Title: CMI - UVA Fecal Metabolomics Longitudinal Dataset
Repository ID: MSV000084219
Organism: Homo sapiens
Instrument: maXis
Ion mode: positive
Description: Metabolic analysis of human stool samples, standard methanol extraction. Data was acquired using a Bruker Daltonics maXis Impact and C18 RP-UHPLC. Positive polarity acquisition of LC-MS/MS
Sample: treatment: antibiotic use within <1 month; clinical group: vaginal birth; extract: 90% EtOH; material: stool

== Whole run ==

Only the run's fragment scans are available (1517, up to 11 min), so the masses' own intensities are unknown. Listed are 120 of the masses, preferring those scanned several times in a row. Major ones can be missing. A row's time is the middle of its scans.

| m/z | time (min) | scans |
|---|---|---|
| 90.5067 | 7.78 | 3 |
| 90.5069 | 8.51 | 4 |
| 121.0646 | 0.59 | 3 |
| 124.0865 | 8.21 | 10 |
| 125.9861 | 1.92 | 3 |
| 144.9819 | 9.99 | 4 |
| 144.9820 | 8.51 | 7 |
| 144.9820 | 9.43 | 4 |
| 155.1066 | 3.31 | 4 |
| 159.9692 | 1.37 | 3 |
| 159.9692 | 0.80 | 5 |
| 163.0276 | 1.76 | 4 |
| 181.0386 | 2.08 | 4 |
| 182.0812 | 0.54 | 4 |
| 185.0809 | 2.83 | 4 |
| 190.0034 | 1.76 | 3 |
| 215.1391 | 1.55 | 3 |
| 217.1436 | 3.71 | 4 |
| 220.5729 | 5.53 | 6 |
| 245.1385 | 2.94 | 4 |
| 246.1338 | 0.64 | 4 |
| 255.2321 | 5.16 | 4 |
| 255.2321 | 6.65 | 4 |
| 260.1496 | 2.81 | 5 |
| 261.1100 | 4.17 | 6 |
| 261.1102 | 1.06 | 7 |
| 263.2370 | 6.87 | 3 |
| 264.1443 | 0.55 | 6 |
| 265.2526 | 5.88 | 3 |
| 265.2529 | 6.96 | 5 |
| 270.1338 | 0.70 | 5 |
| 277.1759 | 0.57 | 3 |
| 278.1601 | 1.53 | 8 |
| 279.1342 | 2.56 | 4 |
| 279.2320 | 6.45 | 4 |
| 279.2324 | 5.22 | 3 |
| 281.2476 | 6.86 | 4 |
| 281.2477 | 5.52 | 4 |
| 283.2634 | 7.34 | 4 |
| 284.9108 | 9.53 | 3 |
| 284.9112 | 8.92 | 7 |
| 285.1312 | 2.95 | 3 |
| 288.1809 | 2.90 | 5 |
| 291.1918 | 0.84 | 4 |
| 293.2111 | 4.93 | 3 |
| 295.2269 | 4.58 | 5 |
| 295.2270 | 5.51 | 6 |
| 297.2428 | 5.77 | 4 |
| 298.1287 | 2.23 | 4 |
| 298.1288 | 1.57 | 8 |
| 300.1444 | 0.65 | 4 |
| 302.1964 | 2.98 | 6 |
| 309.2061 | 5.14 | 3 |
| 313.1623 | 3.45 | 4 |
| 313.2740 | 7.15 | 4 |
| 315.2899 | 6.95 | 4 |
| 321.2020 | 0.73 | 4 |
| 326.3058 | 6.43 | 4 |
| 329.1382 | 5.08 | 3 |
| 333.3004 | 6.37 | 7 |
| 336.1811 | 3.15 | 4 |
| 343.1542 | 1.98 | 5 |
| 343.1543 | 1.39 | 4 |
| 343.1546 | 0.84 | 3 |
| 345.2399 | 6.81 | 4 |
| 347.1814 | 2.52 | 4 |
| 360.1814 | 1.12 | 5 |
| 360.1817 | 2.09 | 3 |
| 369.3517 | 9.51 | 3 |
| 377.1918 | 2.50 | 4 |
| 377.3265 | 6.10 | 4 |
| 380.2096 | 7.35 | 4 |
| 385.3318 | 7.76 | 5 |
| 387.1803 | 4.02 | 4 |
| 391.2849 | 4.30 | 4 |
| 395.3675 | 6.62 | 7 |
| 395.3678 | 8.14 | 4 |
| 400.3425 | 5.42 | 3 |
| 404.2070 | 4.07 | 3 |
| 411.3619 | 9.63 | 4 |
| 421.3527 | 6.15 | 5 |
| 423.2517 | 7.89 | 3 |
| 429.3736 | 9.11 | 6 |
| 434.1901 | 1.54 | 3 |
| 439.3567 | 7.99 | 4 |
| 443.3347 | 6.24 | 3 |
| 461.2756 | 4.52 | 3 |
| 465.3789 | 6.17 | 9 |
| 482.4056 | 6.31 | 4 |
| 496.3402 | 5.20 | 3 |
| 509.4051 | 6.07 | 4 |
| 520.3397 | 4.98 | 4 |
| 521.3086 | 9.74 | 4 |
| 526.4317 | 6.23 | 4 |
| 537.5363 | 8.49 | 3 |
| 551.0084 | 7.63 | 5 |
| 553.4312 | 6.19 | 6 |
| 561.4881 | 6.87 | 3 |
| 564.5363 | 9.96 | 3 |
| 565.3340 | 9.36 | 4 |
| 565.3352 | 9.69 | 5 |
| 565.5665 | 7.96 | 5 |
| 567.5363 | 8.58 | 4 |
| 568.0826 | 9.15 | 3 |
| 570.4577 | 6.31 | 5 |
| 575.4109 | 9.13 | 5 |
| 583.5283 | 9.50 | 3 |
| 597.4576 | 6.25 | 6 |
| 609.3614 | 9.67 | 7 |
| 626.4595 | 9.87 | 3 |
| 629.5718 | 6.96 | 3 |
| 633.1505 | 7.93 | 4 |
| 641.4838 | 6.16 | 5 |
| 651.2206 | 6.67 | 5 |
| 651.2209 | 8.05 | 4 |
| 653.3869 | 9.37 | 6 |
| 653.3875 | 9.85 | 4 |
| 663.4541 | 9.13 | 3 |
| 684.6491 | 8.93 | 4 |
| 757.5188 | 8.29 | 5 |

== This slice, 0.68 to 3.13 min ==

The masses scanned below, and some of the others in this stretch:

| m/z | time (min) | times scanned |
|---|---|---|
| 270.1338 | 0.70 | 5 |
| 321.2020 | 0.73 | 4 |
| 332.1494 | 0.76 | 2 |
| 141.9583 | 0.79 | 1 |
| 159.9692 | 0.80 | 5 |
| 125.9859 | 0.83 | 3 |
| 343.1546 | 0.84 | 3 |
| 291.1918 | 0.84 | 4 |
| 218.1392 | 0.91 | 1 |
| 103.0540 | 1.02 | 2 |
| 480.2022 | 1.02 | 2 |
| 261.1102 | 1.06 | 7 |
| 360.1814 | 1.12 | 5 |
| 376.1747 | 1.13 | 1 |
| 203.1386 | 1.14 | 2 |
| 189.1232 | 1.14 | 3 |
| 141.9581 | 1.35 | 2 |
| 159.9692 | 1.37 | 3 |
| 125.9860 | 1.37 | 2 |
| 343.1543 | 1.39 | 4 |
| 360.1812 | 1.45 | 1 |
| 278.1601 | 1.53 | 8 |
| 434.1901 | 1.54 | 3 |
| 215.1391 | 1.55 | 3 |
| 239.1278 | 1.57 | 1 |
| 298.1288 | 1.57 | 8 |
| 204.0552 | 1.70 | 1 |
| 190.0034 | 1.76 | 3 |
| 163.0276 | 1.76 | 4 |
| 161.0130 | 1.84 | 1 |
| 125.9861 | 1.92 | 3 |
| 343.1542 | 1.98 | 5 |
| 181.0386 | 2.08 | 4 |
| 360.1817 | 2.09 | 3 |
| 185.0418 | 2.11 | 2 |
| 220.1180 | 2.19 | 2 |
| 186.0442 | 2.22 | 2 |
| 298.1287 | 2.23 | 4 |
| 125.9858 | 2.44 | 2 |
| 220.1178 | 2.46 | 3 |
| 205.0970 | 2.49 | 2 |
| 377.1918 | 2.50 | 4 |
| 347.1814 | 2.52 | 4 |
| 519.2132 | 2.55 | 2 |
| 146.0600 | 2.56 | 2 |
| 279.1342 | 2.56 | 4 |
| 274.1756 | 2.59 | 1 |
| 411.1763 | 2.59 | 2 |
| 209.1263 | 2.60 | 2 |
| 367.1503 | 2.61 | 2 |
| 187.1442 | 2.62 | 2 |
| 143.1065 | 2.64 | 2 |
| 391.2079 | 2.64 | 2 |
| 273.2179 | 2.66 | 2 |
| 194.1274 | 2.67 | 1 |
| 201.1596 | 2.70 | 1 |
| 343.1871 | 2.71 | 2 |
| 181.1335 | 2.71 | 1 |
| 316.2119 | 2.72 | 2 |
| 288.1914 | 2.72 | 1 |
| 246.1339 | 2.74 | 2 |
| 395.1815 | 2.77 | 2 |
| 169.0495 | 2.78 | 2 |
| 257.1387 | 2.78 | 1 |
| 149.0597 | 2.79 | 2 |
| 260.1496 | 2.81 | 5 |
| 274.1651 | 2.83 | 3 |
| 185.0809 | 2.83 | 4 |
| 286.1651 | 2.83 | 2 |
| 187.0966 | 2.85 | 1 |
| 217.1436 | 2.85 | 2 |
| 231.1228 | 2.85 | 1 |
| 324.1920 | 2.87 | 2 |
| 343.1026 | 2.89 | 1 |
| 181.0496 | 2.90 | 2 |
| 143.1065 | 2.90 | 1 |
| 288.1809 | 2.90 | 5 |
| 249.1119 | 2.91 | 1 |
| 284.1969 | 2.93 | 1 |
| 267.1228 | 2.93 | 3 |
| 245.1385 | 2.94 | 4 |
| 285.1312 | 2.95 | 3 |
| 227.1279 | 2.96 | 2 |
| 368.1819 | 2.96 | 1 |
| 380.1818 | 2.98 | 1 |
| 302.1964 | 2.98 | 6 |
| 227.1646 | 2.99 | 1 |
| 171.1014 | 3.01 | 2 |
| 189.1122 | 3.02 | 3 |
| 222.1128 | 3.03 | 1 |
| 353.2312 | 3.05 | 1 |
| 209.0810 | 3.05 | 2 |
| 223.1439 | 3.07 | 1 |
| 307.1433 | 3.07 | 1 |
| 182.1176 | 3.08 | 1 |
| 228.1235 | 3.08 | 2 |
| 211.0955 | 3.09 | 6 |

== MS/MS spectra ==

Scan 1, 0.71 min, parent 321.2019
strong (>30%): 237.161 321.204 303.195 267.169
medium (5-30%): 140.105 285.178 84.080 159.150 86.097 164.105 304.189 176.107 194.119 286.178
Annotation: Ion formula C14H29N2O6+; adduct and structure open. A better scan would help confirm this.

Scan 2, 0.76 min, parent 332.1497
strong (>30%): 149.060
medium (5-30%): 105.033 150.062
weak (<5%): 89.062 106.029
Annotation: C18H18O5, seen as [M+NH4]+; assigned to Diethylene glycol dibenzoate, O=C(OCCOCCOC(=O)c1ccccc1)c1ccccc1.
Structure candidates for C18H18O5 [M+NH4]+, most likely first: Diethylene glycol dibenzoate, O=C(OCCOCCOC(=O)c1ccccc1)c1ccccc1: 97% | other: 3%
Peaks: 149.060 = C9H9O2+ (*CCOC(=O)c1ccccc1) | 105.033 = C7H5O+ benzoyl

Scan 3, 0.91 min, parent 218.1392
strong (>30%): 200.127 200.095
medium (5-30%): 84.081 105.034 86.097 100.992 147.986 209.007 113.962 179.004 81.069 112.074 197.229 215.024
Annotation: Best ion formula, uncertain: C10H20NO4+. Some main peaks are unassigned, so the spectrum may be mixed.

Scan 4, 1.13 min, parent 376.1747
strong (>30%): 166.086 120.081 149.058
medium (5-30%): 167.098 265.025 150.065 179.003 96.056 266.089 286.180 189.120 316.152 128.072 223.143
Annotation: Ion formula C20H26NO6+; adduct and structure open. A better scan would help confirm this.
Peaks: 286.180 = C18H24NO2+ loss of C2H2O4 | 166.086 = C9H12NO2+ | 120.081 = C8H10N+

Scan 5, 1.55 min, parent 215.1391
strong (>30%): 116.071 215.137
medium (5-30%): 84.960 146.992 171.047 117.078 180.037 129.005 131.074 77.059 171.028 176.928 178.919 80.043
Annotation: Best ion formula, uncertain: C10H19N2O3+.
Peaks: 215.137 = precursor | 116.071 = C5H10NO2+ loss of C5H9NO | 77.059 = C3H9O2+ loss of C7H10N2O

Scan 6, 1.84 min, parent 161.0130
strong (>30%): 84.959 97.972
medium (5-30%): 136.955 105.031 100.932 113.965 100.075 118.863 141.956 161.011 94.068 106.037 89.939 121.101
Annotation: Likely inorganic or metal-containing ion.

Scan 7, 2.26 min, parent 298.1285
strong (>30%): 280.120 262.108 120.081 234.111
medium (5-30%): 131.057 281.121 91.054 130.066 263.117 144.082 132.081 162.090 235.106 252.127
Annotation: Ion formula C14H20NO6+; adduct and structure open. A better scan would help confirm this.

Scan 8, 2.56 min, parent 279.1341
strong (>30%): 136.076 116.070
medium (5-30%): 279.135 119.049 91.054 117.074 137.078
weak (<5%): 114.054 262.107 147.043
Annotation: Neutral formula C14H18N2O4 ([M+H]+); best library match tyrosyl-proline, SMILES C1(C(=O)O)CCCN1C(=O)C(N)Cc1ccc(O)cc1. Regioisomers cannot be ruled out by MS2.
Peaks: 279.135 = precursor | 262.107 = C14H16NO4+ loss of NH3 | 147.043 = C9H7O2+ loss of C5H12N2O2 | 136.076 = C8H10NO+ tyrosine immonium | 119.049 = C8H7O+ loss of C6H12N2O3 | 116.070 = C5H10NO2+ (*N1CCCC1C(=O)O) | 114.054 = C5H8NO2+ (*N1CCCC1C(=O)O) | 91.054 = C7H7+ benzyl/tropylium

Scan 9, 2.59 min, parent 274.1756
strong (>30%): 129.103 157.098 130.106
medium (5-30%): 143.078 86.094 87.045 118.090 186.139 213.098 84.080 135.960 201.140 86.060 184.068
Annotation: Low-mass fragments fit 86.060 C4H8NO+.

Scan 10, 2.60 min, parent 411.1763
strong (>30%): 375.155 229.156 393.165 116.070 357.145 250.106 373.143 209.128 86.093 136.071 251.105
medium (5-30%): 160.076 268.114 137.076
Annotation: Best ion formula, uncertain: C19H27N2O8+.

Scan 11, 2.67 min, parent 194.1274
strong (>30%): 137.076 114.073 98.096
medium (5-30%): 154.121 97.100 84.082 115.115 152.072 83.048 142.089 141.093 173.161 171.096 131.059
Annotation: Low-mass fragments fit 98.096 C6H12N+.

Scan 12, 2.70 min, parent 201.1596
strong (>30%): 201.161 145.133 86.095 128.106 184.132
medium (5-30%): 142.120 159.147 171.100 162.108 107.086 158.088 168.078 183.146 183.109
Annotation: Neutral losses: NH3 to 184.132. Low-mass fragments fit 145.133 C7H17N2O+, 128.106 C7H14NO+.

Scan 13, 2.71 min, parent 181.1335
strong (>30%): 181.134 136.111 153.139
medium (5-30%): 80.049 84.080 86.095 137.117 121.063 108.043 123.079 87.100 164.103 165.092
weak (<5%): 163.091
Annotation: Best ion formula, uncertain: C10H17N2O+. This spectrum alone may not be enough to confirm it.
Peaks: 181.134 = precursor | 153.139 = C9H17N2+ loss of CO | 136.111 = C9H14N+ loss of CH3NO | 108.043 = C6H6NO+ loss of C4H11N | 86.095 = C5H12N+ loss of C5H5NO | 84.080 = C5H10N+ loss of C5H7NO | 80.049 = C5H6N+ loss of C5H11NO

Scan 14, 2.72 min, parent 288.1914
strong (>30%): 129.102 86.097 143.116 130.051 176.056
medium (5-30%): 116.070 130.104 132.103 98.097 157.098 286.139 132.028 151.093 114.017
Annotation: Low-mass fragments fit 129.102 C6H13N2O+, 98.097 C6H12N+, 86.097 C5H12N+. Possible markers: 86.097 (leucine or isoleucine immonium).

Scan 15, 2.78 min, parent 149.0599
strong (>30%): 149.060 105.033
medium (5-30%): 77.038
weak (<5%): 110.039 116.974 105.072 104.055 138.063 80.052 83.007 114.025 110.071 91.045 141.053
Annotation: Ion formula C9H9O2+; adduct and structure open. Possibly formed in the source.
Peaks: 149.060 = precursor | 105.033 = C7H5O+ loss of C2H4O | 77.038 = C6H5+ loss of C3H4O2

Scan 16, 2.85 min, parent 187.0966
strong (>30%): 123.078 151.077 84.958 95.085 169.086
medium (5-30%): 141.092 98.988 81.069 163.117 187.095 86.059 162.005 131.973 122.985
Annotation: Ion formula C9H15O4+; adduct and structure open. Some main peaks are unassigned, so the spectrum may be mixed.

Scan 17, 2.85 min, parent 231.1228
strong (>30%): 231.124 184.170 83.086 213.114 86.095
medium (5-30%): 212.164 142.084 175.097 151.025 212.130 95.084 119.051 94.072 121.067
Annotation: Low-mass fragments fit 83.086 C6H11+.

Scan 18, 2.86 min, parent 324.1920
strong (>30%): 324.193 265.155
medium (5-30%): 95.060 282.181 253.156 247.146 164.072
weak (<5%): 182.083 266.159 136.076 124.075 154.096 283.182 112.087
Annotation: Best ion formula, uncertain: C16H26N3O4+.

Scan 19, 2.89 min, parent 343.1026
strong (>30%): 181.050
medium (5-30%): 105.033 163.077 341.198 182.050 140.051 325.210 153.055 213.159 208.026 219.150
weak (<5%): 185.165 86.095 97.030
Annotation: Likely formula C15H20O10 ([M+H-H2O]+, ion C15H19O9+). A better scan would help confirm this.
Structure candidates for C15H20O10 [M+H-H2O]+, most likely first: COc1cc(C(=O)OCC2OC(O)C(O)C(O)C2O)cc(OC)c1O: 42% | Benzoic acid + 1O, 2MeO, O-Hex, COc1cc(C(=O)OC2OC(CO)C(O)C(O)C2O)cc(OC)c1O: 8% | COc1cc(C(=O)OC2C(O)OC(CO)C(O)C2O)cc(OC)c1O: 4% | COc1cc(C(=O)OCC(O)C(O)C(O)C(O)C=O)cc(OC)c1O (in silico): 3% | other: 43%
Peaks: 181.050 = C9H9O4+ loss of C6H10O5 | 153.055 = C8H9O3+ loss of C7H10O6 | 105.033 = C7H5O+

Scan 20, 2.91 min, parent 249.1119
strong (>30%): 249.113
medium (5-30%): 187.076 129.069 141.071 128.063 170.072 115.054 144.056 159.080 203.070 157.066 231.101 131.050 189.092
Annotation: Neutral losses: H2O to 231.101, C2H6O to 203.070. Low-mass fragments fit 115.054 C9H7+.

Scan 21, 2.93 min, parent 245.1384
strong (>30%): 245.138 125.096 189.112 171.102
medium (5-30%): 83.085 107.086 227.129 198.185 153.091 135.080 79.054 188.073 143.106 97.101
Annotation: Neutral losses: C6H10O5 to 83.085. Low-mass fragments fit 125.096 C8H13O+, 97.101 C7H13+, 83.085 C6H11+, 79.054 C6H7+.

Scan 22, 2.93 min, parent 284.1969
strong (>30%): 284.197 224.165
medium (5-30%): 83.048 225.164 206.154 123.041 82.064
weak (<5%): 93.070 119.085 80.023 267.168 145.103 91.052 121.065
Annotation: Likely formula C14H25N3O3 ([M+H]+, ion C14H26N3O3+).
Peaks: 284.197 = precursor | 224.165 = C13H22NO2+ loss of CH4N2O | 206.154 = C13H20NO+ loss of CH6N2O2 | 121.065 = C8H9O+ loss of C6H17N3O2 | 119.085 = C9H11+ loss of C5H15N3O3 | 93.070 = C7H9+ loss of C7H17N3O3 | 83.048 = C5H7O+ | 82.064 = C5H8N+

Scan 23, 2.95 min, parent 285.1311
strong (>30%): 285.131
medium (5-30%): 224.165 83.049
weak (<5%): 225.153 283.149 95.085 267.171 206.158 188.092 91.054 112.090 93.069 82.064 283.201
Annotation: Ion formula C12H22NaO6+; adduct and structure open. This ion alone may not settle the call.

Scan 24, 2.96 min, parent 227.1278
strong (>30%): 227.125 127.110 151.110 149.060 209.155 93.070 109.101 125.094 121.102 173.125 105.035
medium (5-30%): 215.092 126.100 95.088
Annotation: Low-mass fragments fit 109.101 C8H13+.

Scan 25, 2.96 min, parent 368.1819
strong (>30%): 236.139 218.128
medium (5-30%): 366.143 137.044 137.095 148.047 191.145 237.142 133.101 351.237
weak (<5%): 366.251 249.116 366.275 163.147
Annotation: Likely formula C17H25N3O6 ([M+H]+, ion C17H26N3O6+).
Structure candidates for C17H25N3O6 [M+H]+, most likely first: CCCCCC(O)c1cnc2ccn(C3OC(CO)C(O)C3O)c(=O)n12 (in silico): 15% | other: 85%
Peaks: 236.139 = C12H18N3O2+ loss of C5H8O4 | 218.128 = C12H16N3O+ loss of C5H10O5 | 137.095 = C9H13O+ | 137.044 = C4H9O5+ | 133.101 = C10H13+

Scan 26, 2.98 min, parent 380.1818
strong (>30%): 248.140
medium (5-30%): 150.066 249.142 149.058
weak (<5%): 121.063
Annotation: [M+H]+ of C18H25N3O6, probably CCCCCC(=O)Cc1cnc2ccn(C3OC(CO)C(O)C3O)c(=O)n12.
Structure candidates for C18H25N3O6 [M+H]+, most likely first: CCCCCC(=O)Cc1cnc2ccn(C3OC(CO)C(O)C3O)c(=O)n12: 76% | other: 24%
Peaks: 248.140 = C15H20O3+• | 150.066 = C7H8N3O+

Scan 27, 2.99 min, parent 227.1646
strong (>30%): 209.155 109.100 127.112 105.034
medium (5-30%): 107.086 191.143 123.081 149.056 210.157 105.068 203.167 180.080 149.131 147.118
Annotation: Neutral losses: 2 H2O to 191.143.

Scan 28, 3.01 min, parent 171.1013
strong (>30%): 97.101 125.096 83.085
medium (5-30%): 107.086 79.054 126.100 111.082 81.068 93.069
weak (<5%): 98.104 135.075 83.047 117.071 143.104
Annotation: Ion formula C9H15O3+; adduct and structure open. A better scan would help confirm this.
Structure candidates for C9H14O3 [M+H]+, most likely first: 3-butyl-3-methyloxolane-2,5-dione, CCCCC1(C)CC(=O)OC1=O: 5% | 3,3,4,4-tetramethyloxane-2,6-dione, CC1(C)CC(=O)OC(=O)C1(C)C: 4% | 3-methyl-3-propyloxane-2,6-dione, CCCC1(C)CCC(=O)OC1=O: 3% | other: 88%
Peaks: 125.096 = C8H13O+ loss of CH2O2 | 97.101 = C7H13+ loss of C2H2O3 | 83.085 = C6H11+ loss of C3H4O3 | 79.054 = C6H7+ loss of C3H8O3

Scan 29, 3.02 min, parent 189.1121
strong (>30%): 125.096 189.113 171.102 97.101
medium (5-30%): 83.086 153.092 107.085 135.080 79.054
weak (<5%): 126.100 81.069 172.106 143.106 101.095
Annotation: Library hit: Azelaic acid; C9H16O4; [M+H]+; O=C(O)CCCCCCCC(=O)O. Lipid shorthand: FA 9:1;O2.
Peaks: 189.113 = precursor | 171.102 = C9H15O3+ loss of H2O | 143.106 = C8H15O2+ loss of CH2O2 | 135.080 = C9H11O+ loss of 3 H2O | 125.096 = C8H13O+ loss of CH2O2 + H2O | 107.085 = C8H11+ | 97.101 = C7H13+ loss of C2H4O4 | 83.086 = C6H11+ loss of C3H6O4 | 79.054 = C6H7+

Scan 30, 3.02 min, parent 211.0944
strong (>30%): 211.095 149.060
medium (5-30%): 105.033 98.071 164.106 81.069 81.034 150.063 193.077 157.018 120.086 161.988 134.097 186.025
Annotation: Low-mass fragments fit 98.071 C4H8N3+.

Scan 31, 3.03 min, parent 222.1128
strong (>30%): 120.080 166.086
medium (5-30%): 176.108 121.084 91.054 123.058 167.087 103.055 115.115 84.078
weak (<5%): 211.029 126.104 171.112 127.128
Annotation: Likely formula C12H15NO3 ([M+H]+, ion C12H16NO3+). A better scan would help confirm this.
Peaks: 166.086 = C9H12NO2+ loss of C3H4O | 120.080 = C8H10N+ loss of C4H6O3 | 91.054 = C7H7+ loss of C5H9NO3

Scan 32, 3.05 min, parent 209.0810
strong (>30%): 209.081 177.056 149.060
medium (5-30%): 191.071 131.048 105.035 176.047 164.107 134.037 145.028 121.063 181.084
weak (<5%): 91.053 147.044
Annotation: Ion formula C11H13O4+; adduct and structure open. A better scan would help confirm this.

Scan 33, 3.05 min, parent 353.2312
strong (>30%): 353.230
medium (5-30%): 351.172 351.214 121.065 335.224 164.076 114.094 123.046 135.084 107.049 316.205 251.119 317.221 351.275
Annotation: Low-mass fragments fit 121.065 C8H9O+, 107.049 C7H7O+.

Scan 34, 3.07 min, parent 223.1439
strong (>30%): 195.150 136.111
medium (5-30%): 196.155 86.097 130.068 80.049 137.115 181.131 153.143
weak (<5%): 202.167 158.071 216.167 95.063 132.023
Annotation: Best ion formula, uncertain: C12H19N2O2+. This spectrum alone may not be enough to confirm it.
Peaks: 195.150 = C11H19N2O+ loss of CO | 136.111 = C9H14N+ loss of C3H5NO2 | 86.097 = C5H12N+ loss of C7H7NO2 | 80.049 = C5H6N+ loss of C7H13NO2

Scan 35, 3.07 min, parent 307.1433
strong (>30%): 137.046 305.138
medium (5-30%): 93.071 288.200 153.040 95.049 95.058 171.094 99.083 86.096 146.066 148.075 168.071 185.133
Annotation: Low-mass fragments fit 148.075 C9H10NO+, 95.049 C6H7O+, 86.096 C5H12N+. Possible markers: 86.096 (leucine or isoleucine immonium).

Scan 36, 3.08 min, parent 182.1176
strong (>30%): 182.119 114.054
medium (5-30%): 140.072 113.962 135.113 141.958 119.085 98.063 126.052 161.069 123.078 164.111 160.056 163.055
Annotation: Neutral losses: C5H8 to 114.054. Low-mass fragments fit 119.085 C9H11+.

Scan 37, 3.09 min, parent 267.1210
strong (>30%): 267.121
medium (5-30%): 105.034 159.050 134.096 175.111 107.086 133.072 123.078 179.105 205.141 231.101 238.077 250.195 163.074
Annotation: Best ion formula, uncertain: C12H20NaO5+. This ion alone may not settle the call.

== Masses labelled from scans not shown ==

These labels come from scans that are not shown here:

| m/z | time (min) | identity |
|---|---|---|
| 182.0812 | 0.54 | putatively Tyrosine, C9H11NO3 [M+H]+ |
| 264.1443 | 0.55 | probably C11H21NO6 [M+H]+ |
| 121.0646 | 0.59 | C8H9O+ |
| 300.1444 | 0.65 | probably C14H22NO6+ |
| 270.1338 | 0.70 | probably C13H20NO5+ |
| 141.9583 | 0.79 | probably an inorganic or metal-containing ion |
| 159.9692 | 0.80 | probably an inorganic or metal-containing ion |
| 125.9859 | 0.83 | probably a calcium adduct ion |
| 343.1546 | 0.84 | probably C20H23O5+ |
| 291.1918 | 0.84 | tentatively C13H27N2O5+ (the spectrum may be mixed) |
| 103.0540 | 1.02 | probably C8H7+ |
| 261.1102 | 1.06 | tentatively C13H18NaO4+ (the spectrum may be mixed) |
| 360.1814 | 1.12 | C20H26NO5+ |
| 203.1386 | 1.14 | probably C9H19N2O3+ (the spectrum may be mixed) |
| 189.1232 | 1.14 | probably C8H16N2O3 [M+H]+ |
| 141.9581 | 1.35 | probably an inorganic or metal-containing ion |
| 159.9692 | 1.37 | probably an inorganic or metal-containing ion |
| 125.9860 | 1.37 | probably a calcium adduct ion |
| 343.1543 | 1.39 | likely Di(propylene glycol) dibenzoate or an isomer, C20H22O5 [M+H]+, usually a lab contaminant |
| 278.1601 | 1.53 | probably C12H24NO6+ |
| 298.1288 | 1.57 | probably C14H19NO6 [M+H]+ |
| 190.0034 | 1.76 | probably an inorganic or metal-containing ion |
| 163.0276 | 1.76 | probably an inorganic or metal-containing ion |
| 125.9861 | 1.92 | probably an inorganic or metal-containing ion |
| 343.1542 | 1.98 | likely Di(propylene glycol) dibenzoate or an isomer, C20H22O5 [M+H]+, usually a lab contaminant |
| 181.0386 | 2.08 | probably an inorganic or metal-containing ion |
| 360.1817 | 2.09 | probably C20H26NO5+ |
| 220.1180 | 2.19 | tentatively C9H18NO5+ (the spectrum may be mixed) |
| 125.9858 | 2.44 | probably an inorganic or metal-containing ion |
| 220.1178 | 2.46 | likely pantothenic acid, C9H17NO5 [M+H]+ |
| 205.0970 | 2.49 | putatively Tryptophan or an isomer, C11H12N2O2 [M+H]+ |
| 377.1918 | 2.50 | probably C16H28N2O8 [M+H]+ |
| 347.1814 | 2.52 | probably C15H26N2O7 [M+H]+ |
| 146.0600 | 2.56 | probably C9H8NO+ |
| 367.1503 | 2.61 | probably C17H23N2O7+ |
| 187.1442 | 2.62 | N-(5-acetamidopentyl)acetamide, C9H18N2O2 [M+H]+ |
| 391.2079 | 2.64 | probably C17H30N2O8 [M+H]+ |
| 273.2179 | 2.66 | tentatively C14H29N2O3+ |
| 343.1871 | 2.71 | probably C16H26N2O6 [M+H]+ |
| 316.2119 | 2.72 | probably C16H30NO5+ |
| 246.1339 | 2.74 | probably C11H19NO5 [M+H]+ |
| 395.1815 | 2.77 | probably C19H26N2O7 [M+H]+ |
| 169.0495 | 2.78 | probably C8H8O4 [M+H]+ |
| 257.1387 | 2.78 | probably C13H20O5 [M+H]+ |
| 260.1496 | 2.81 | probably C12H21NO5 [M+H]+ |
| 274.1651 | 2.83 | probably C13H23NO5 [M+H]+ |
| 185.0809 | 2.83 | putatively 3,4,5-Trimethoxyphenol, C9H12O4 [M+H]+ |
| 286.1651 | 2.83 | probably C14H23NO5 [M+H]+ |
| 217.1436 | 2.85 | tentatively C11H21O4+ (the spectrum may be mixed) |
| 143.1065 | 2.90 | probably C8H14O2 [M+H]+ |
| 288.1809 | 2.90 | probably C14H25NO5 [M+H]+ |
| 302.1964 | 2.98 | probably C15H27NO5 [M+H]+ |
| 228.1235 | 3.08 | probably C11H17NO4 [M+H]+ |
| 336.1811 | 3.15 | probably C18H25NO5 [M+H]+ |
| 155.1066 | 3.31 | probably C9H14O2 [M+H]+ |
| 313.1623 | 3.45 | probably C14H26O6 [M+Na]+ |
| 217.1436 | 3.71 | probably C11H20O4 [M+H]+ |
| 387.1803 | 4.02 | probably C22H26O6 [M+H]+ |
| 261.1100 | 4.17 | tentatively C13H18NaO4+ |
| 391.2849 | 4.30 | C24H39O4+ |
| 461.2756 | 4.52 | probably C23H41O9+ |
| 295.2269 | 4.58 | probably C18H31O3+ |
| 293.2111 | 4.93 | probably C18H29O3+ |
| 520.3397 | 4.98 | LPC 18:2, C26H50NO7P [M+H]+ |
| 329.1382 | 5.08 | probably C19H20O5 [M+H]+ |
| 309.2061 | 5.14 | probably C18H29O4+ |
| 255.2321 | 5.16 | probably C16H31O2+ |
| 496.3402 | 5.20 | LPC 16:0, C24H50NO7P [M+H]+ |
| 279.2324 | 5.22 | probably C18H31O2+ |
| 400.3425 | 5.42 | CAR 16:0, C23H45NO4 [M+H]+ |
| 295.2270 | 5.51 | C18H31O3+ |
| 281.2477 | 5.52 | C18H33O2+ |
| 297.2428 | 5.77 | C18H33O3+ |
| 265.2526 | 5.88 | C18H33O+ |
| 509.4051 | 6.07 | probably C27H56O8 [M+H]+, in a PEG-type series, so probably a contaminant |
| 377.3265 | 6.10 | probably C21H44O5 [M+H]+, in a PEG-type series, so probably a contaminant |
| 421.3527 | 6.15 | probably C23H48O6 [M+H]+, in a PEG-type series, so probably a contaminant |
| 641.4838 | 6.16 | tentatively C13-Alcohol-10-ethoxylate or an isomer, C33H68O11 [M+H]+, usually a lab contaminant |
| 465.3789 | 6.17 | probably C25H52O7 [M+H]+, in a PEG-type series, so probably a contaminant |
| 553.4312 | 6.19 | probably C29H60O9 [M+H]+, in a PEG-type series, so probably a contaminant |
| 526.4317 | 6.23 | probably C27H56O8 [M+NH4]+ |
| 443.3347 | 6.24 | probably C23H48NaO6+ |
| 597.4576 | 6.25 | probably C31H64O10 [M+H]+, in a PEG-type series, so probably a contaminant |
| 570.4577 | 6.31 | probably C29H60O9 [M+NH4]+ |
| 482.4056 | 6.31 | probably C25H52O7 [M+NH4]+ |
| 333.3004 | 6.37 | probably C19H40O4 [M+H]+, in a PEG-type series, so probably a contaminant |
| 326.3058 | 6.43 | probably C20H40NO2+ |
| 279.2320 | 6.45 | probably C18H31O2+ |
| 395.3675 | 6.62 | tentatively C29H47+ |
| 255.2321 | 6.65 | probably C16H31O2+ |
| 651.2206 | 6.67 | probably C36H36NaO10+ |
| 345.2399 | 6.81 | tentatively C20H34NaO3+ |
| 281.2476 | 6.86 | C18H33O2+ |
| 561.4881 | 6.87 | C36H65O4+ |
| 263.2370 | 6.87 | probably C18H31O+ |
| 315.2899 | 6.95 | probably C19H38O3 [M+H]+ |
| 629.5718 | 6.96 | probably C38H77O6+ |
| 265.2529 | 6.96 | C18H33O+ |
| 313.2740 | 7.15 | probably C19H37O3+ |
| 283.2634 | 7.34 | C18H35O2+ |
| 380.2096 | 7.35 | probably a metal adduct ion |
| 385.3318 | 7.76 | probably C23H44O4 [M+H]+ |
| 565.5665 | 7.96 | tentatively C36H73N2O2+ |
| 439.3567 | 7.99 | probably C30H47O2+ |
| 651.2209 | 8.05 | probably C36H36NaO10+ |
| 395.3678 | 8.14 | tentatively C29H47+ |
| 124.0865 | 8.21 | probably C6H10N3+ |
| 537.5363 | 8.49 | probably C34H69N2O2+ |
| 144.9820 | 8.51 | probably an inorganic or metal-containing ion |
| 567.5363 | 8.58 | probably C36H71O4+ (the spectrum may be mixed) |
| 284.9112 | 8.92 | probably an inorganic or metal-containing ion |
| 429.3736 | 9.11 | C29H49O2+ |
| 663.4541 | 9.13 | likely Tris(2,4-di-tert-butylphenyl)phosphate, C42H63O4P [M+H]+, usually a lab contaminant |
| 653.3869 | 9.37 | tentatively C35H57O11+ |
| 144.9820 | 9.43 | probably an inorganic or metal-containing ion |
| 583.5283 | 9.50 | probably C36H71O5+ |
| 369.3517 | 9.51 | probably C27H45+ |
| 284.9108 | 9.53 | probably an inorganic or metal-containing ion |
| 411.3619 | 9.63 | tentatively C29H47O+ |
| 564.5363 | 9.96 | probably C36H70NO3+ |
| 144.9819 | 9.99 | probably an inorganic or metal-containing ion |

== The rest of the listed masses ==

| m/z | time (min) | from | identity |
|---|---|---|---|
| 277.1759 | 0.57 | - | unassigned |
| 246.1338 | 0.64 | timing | probably [M+H-H2O]+ of the molecule that gives 264.1443 (C11H21NO6) |
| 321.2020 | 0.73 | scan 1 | probably C14H29N2O6+ |
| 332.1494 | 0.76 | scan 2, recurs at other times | Diethylene glycol dibenzoate, C18H18O5 [M+NH4]+, usually a lab contaminant (perhaps background, or a peak's tail) |
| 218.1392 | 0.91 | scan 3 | tentatively C10H20NO4+ (the spectrum may be mixed) |
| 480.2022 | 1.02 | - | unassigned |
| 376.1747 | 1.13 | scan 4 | probably C20H26NO6+ |
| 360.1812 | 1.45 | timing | probably [M+NH4]+ of the molecule that gives 343.1543 (likely Di(propylene glycol) dibenzoate or an isomer), usually a lab contaminant |
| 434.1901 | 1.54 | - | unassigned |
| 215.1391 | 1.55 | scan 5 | tentatively C10H19N2O3+ |
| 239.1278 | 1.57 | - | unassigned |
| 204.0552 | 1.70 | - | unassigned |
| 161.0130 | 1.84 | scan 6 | probably an inorganic or metal-containing ion |
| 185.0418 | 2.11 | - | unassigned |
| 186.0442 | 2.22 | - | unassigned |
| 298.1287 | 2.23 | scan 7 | probably C14H20NO6+ |
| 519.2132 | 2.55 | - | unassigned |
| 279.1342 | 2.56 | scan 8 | putatively tyrosyl-proline, C14H18N2O4 [M+H]+ |
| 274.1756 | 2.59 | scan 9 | unassigned |
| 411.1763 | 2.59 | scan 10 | tentatively C19H27N2O8+ |
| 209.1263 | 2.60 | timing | probably [M+Na]+ of the molecule that gives 187.1442 (N-(5-acetamidopentyl)acetamide) |
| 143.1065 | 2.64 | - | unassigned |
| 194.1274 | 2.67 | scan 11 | unassigned |
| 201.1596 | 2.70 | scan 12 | unassigned |
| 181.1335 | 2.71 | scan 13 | tentatively C10H17N2O+ |
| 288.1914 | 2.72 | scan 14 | unassigned |
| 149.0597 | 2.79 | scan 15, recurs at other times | C9H9O2+ (perhaps background, or a peak's tail) |
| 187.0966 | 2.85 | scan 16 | probably C9H15O4+ (the spectrum may be mixed) |
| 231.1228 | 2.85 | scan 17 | unassigned |
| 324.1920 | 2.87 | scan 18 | tentatively C16H26N3O4+ |
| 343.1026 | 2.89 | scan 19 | probably C15H20O10 [M+H-H2O]+ |
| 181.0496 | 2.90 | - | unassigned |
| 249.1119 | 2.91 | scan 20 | unassigned |
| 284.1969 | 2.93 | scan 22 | probably C14H25N3O3 [M+H]+ |
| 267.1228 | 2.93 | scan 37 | tentatively C12H20NaO5+ |
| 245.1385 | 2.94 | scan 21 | unassigned |
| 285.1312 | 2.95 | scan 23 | probably C12H22NaO6+ |
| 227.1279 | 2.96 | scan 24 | unassigned |
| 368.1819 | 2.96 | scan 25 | probably C17H25N3O6 [M+H]+ |
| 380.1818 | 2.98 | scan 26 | likely CCCCCC(=O)Cc1cnc2ccn(C3OC(CO)C(O)C3O)c(=O)n12, C18H25N3O6 [M+H]+ |
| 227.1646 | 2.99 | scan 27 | unassigned |
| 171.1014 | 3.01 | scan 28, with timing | probably [M+H-H2O]+ of the molecule that gives 189.1122 (putatively Azelaic acid) |
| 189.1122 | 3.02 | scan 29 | putatively Azelaic acid, C9H16O4 [M+H]+ |
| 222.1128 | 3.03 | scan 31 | probably C12H15NO3 [M+H]+ |
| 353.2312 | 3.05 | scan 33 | unassigned |
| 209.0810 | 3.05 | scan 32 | probably C11H13O4+ |
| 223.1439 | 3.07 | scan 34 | tentatively C12H19N2O2+ |
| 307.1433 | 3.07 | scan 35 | unassigned |
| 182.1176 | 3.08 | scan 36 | unassigned |
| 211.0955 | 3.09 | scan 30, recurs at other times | unassigned (perhaps background, or a peak's tail) |
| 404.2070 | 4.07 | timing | probably [M+NH4]+ of the molecule that gives 387.1803 (C22H26O6) |
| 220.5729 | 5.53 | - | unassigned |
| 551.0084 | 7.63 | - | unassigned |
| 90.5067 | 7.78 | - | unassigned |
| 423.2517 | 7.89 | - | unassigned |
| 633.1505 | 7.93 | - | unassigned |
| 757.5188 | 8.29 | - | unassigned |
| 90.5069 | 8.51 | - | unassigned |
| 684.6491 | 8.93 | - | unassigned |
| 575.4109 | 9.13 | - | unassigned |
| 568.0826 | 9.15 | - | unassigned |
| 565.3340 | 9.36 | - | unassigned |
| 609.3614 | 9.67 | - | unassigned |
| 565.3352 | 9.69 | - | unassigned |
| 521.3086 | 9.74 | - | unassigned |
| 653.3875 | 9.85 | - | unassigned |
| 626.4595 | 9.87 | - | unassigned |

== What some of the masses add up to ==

- At 0.55 min, 2 masses probably come from one molecule, C11H21NO6: 264.1443 [M+H]+ and 246.1338 [M+H-H2O]+.
- At 1.39 min, 2 masses probably come from one molecule, likely Di(propylene glycol) dibenzoate or an isomer (C20H22O5), usually a lab contaminant: 343.1543 [M+H]+ and 360.1812 [M+NH4]+.
- At 2.62 min, 2 masses probably come from one molecule, N-(5-acetamidopentyl)acetamide (C9H18N2O2): 187.1442 [M+H]+ and 209.1263 [M+Na]+.
- At 3.02 min, 2 masses probably come from one molecule, putatively Azelaic acid (C9H16O4): 189.1122 [M+H]+ and 171.1014 [M+H-H2O]+.
- At 4.02 min, 2 masses probably come from one molecule, C22H26O6: 387.1803 [M+H]+ and 404.2070 [M+NH4]+.